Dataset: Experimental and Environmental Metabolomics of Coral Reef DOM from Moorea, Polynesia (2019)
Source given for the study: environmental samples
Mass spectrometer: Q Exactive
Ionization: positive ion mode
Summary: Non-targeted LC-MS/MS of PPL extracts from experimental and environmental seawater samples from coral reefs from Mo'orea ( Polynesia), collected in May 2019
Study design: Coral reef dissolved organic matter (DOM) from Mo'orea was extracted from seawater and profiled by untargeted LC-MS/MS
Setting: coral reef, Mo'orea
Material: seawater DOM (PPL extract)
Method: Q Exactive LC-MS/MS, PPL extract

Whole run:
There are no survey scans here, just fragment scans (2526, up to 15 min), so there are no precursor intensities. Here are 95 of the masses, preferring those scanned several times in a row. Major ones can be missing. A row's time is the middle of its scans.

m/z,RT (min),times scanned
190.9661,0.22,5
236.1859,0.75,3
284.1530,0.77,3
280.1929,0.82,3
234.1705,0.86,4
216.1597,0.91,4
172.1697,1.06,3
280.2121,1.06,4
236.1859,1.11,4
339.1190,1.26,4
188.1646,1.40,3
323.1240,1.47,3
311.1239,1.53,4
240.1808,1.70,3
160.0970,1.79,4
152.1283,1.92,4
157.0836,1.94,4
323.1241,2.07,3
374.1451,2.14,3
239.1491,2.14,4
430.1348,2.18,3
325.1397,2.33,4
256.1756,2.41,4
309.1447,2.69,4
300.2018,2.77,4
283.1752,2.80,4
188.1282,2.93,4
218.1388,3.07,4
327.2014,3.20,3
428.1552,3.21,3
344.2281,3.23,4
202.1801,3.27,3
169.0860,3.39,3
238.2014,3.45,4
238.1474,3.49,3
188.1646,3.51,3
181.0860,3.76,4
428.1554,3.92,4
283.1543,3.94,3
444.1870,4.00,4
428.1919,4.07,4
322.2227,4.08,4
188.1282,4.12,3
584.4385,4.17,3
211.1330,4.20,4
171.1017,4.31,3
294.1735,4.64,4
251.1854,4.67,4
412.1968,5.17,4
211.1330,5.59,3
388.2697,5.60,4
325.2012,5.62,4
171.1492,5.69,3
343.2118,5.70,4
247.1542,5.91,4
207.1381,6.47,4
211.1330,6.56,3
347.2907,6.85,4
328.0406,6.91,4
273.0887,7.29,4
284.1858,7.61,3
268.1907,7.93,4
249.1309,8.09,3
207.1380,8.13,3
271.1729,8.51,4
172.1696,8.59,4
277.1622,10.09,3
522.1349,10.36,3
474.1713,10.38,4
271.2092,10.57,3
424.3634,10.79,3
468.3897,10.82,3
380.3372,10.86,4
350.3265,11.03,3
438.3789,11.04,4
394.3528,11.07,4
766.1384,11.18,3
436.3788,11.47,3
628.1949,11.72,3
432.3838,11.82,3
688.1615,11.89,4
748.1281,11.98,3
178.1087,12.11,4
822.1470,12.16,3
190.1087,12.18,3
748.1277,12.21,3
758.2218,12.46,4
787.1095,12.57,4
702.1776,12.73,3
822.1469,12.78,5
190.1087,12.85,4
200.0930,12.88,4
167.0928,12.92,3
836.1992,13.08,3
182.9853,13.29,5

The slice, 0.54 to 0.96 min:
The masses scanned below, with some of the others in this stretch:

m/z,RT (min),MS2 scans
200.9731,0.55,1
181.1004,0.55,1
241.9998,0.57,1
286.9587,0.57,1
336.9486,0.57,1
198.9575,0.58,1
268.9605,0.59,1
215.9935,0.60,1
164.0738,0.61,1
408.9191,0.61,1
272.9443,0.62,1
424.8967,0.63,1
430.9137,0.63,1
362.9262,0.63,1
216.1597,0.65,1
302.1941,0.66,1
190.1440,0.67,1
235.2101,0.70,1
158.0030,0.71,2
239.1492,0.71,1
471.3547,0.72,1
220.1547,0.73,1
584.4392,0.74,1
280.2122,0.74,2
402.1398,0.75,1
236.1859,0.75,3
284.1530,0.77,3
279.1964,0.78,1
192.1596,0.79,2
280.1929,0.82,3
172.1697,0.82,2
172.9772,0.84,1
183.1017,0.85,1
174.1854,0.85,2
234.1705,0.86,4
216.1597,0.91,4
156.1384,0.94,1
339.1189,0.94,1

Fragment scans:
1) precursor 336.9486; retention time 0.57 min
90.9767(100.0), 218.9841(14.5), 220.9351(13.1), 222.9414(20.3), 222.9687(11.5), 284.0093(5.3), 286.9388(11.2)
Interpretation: Reads as inorganic or metal-containing ion.

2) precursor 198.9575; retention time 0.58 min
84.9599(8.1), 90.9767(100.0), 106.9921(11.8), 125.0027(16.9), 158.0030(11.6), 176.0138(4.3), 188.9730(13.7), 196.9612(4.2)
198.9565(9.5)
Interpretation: Reads as inorganic or metal-containing ion. This scan alone may not settle the call.

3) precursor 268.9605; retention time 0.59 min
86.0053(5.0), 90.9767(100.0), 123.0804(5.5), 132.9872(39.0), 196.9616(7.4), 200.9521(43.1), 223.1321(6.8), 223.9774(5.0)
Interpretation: Reads as inorganic or metal-containing ion.

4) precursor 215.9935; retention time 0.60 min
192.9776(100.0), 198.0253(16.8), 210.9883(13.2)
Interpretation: Reads as inorganic or metal-containing ion.

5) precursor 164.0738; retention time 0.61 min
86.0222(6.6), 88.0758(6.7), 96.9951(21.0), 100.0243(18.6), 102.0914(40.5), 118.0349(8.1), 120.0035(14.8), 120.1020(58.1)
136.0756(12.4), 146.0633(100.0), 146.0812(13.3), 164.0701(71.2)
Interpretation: Best ion formula, uncertain: C6H14NO2S+. Another ion of the same compound would help confirm this.
Peaks: m/z 88.0758 C4H10NO+ (C2H4OS lost); m/z 102.0914 C5H12NO+ (CH2OS lost); m/z 120.1020 C5H14NO2+ (CS lost); m/z 146.0633 C6H12NOS+ (H2O lost)

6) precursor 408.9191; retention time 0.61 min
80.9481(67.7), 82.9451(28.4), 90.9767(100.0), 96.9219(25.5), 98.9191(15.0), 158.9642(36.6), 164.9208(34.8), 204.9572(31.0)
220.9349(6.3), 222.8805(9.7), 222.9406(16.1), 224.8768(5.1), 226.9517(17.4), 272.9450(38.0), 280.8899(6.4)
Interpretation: Reads as inorganic or metal-containing ion.

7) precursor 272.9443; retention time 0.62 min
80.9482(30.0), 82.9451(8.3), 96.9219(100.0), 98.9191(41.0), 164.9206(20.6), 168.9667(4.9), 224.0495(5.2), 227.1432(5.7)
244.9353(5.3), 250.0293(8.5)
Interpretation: Reads as inorganic or metal-containing ion.

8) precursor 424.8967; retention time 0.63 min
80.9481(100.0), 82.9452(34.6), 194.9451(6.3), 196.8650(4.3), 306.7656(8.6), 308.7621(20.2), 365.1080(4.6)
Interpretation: Reads as inorganic or metal-containing ion.

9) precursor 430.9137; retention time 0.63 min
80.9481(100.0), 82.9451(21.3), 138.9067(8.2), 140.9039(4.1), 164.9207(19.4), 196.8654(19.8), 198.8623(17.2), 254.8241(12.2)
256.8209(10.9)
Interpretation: Reads as salt cluster ion.

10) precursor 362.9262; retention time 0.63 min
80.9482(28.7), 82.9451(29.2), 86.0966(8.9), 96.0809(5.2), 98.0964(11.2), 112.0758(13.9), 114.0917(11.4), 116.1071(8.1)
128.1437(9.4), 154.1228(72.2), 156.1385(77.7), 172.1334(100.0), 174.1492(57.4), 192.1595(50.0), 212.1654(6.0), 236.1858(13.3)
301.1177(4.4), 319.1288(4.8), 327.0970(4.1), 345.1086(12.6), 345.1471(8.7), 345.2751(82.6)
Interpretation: Reads as salt cluster ion. This scan alone may not settle the call.

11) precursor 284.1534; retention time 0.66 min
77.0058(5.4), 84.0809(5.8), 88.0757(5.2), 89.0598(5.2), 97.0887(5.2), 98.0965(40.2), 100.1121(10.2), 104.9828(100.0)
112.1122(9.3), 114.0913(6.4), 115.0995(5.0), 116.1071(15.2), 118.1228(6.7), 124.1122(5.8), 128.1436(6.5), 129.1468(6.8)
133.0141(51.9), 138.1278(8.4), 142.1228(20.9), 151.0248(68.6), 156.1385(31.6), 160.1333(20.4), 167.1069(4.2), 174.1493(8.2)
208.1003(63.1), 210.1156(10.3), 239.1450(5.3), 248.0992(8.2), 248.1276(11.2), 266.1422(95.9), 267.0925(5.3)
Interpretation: Precursor loses H2O to 266.1422. Fragments with one fitting formula: 174.1493 C9H20NO2+, 160.1333 C8H18NO2+, 156.1385 C9H18NO+, 142.1228 C8H16NO+, 138.1278 C9H16N+, 128.1436 C8H18N+, 124.1122 C8H14N+, 118.1228 C6H16NO+, 116.1071 C6H14NO+, 114.0913 C6H12NO+, 112.1122 C7H14N+, 100.1121 C6H14N+, 98.0965 C6H12N+, 89.0598 C4H9O2+, 88.0757 C4H10NO+, 84.0809 C5H10N+.

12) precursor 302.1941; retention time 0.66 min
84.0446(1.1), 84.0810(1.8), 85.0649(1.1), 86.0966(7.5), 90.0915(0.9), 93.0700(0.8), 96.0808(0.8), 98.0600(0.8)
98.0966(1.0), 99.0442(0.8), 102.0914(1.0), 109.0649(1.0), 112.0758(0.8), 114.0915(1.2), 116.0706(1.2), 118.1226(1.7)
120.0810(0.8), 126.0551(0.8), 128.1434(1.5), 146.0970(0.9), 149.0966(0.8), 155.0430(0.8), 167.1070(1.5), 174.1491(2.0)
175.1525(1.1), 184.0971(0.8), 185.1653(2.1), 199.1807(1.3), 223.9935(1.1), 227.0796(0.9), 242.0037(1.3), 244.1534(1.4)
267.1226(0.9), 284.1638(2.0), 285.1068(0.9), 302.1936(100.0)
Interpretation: Best ion formula, uncertain: C13H29NNaO5+. Another ion of the same compound would help confirm this.
Peaks: m/z 84.0446 C4H6NO+; m/z 84.0810 C5H10N+; m/z 85.0649 C5H9O+; m/z 86.0966 C5H12N+; m/z 90.0915 C4H12NO+; m/z 93.0700 C7H9+; m/z 96.0808 C6H10N+; m/z 98.0600 C5H8NO+; m/z 98.0966 C6H12N+; m/z 99.0442 C5H7O2+; m/z 102.0914 C5H12NO+; m/z 109.0649 C7H9O+; m/z 112.0758 C6H10NO+; m/z 114.0915 C6H12NO+; m/z 116.0706 C5H10NO2+; m/z 118.1226 C6H16NO+; m/z 120.0810 C8H10N+; m/z 126.0551 C6H8NO2+; m/z 128.1434 C8H18N+; m/z 146.0970 C10H12N+; m/z 149.0966 C10H13O+; m/z 167.1070 C10H15O2+; m/z 174.1491 C9H20NO2+; m/z 302.1936 C13H29NNaO5+ precursor

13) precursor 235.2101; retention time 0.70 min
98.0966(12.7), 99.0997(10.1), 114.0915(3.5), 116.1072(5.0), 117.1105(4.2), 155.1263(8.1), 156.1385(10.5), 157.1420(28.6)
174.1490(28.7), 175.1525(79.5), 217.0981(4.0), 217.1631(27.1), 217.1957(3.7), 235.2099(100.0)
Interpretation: Composition C12H28NO3+; not identified further. The selected precursor is its M+1 isotope peak.

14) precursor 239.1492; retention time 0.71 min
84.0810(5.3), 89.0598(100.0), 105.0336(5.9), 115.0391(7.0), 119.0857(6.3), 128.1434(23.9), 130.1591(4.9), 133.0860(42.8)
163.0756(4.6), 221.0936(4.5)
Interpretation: Likely pentaethylene glycol, OCCOCCOCCOCCOCCO (C10H22O6, [M+H]+).
Peaks: m/z 89.0598 C4H9O2+; m/z 105.0336 C7H5O+; m/z 115.0391 C5H7O3+; m/z 119.0857 C9H11+; m/z 133.0860 C6H13O3+
Ranked candidates for C10H22O6 [M+H]+: pentaethylene glycol, OCCOCCOCCOCCOCCO 0.81; other 0.19

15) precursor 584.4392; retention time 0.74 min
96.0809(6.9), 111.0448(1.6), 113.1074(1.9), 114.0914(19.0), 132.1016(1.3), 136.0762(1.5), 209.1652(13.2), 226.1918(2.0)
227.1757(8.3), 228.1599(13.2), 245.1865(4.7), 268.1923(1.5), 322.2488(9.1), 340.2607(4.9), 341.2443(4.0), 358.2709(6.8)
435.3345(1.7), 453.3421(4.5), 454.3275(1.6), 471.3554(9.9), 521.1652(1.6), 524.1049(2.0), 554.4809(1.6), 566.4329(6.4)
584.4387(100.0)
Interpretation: Likely NCCCCCC(=O)NCCCCCC(=O)NCCCCCC(=O)NCCCCCC(=O)NCCCCCC(=O)O (C30H57N5O6, [M+H]+). Class: Fatty Acyls.
Peaks: m/z 96.0809 C6H10N+; m/z 111.0448 C6H7O2+; m/z 113.1074 C6H13N2+; m/z 114.0914 C6H12NO+; m/z 132.1016 C6H14NO2+; m/z 136.0762 C8H10NO+; m/z 209.1652 C12H21N2O+; m/z 226.1918 C12H24N3O+; m/z 227.1757 C12H23N2O2+; m/z 228.1599 C12H22NO3+; m/z 245.1865 C12H25N2O3+; m/z 322.2488 C18H32N3O2+; m/z 340.2607 C18H34N3O3+; m/z 341.2443 C18H33N2O4+; m/z 358.2709 C18H36N3O4+; m/z 454.3275 C24H44N3O5+; m/z 471.3554 C24H47N4O5+; m/z 584.4387 C30H58N5O6+ precursor
Ranked candidates for C30H57N5O6 [M+H]+: NCCCCCC(=O)NCCCCCC(=O)NCCCCCC(=O)NCCCCCC(=O)NCCCCCC(=O)O 0.80; other 0.20

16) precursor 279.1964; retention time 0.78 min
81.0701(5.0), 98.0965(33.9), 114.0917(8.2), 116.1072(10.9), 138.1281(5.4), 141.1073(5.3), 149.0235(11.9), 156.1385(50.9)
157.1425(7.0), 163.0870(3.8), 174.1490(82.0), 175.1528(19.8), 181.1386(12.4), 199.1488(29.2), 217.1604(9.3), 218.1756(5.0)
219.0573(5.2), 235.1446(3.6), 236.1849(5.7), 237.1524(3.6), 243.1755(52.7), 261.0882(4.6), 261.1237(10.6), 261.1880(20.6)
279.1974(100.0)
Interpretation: Precursor loses 2 H2O to 243.1755. Fragments with one fitting formula: 156.1385 C9H18NO+, 116.1072 C6H14NO+, 114.0917 C6H12NO+, 98.0965 C6H12N+, 81.0701 C6H9+.

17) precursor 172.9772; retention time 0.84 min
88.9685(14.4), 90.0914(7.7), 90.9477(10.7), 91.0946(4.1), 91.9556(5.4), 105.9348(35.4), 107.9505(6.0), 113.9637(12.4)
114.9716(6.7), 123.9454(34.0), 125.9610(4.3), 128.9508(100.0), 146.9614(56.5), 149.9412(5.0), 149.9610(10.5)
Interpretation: Reads as inorganic or metal-containing ion.

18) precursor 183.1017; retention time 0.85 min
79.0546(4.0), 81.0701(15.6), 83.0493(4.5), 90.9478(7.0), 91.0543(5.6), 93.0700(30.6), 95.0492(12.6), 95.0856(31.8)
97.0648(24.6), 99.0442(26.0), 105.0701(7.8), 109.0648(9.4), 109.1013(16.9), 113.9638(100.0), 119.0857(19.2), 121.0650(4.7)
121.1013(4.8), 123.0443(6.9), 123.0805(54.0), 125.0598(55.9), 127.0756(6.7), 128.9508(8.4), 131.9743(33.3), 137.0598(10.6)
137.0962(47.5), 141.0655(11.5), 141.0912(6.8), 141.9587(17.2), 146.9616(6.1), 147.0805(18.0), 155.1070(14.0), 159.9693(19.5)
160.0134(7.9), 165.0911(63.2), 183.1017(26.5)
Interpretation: Ion C10H15O3+, likely [M+H]+ of C10H14O3; structure open.
Peaks: m/z 79.0546 C6H7+; m/z 81.0701 C6H9+; m/z 83.0493 C5H7O+; m/z 91.0543 C7H7+ (C3H8O3 lost); m/z 93.0700 C7H9+ (C3H6O3 lost); m/z 95.0492 C6H7O+ (C4H8O2 lost); m/z 95.0856 C7H11+ (C3H4O3 lost); m/z 97.0648 C6H9O+ (C4H6O2 lost); m/z 99.0442 C5H7O2+ (C5H8O lost); m/z 105.0701 C8H9+ (C2H6O3 lost); m/z 109.0648 C7H9O+ (C3H6O2 lost); m/z 109.1013 C8H13+ (C2H2O3 lost); m/z 119.0857 C9H11+ (CH2O2 + H2O lost); m/z 121.0650 C8H9O+ (C2H6O2 lost); m/z 121.1013 C9H13+ (CH2O3 lost); m/z 123.0443 C7H7O2+ (C3H8O lost); m/z 123.0805 C8H11O+ (C2H4O2 lost); m/z 125.0598 C7H9O2+ (C3H6O lost); m/z 127.0756 C7H11O2+ (C3H4O lost); m/z 137.0598 C8H9O2+ (C2H6O lost); m/z 137.0962 C9H13O+ (CH2O2 lost); m/z 141.0912 C8H13O2+ (C2H2O lost); m/z 147.0805 C10H11O+ (2 H2O lost); m/z 155.1070 C9H15O2+ (CO lost); m/z 165.0911 C10H13O2+ (H2O lost); m/z 183.1017 C10H15O3+ precursor

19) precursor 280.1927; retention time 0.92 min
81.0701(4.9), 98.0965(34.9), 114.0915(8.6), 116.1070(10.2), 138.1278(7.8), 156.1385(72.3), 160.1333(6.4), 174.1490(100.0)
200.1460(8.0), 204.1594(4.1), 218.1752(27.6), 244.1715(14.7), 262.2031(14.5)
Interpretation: Precursor loses 2 H2O to 244.1715. Fragments with one fitting formula: 174.1490 C9H20NO2+, 160.1333 C8H18NO2+, 156.1385 C9H18NO+, 138.1278 C9H16N+, 116.1070 C6H14NO+, 114.0915 C6H12NO+, 98.0965 C6H12N+.

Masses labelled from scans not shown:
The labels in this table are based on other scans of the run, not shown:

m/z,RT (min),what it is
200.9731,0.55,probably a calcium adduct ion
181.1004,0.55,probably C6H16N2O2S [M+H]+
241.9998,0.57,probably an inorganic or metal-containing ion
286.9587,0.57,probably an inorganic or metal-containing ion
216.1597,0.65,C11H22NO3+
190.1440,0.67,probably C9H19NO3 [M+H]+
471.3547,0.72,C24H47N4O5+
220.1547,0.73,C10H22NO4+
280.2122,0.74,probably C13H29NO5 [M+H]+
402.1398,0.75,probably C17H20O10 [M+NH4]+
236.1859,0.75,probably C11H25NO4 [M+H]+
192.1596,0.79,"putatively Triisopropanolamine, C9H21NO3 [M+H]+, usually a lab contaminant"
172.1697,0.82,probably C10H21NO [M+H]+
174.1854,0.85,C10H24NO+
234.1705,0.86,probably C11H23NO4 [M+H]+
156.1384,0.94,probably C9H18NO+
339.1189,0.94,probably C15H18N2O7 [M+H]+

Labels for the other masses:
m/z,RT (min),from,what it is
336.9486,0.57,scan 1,probably an inorganic or metal-containing ion
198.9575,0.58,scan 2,probably an inorganic or metal-containing ion
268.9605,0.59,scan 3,probably an inorganic or metal-containing ion
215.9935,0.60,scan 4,probably an inorganic or metal-containing ion
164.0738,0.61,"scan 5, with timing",probably [M+H-NH3]+ of the molecule that gives 181.1004 (C6H16N2O2S)
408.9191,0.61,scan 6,probably an inorganic or metal-containing ion
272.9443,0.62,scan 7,probably an inorganic or metal-containing ion
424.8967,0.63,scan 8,probably an inorganic or metal-containing ion
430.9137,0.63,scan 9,probably a salt cluster ion
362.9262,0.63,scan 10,probably a salt cluster ion
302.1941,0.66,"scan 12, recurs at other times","tentatively C13H29NNaO5+ (perhaps background, or a peak's tail)"
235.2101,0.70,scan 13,perhaps an isotope peak of C12H28NO3+
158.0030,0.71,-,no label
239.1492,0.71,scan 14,"likely pentaethylene glycol, C10H22O6 [M+H]+, usually a lab contaminant"
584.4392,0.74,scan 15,"likely NCCCCCC(=O)NCCCCCC(=O)NCCCCCC(=O)NCCCCCC(=O)NCCCCCC(=O)O, C30H57N5O6 [M+H]+, usually a lab contaminant"
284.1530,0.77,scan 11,no label
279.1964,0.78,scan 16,no label
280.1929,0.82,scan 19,no label
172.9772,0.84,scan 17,probably an inorganic or metal-containing ion
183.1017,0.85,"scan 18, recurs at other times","probably C10H14O3 [M+H]+ (perhaps background, or a peak's tail)"
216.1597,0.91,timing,probably [M+H-H2O]+ of the molecule that gives 234.1705 (C11H23NO4)

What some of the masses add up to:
- At 0.55 min, 2 masses probably come from one molecule, C6H16N2O2S: 181.1004 [M+H]+ and 164.0738 [M+H-NH3]+.
- At 0.86 min, 2 masses probably come from one molecule, C11H23NO4: 234.1705 [M+H]+ and 216.1597 [M+H-H2O]+.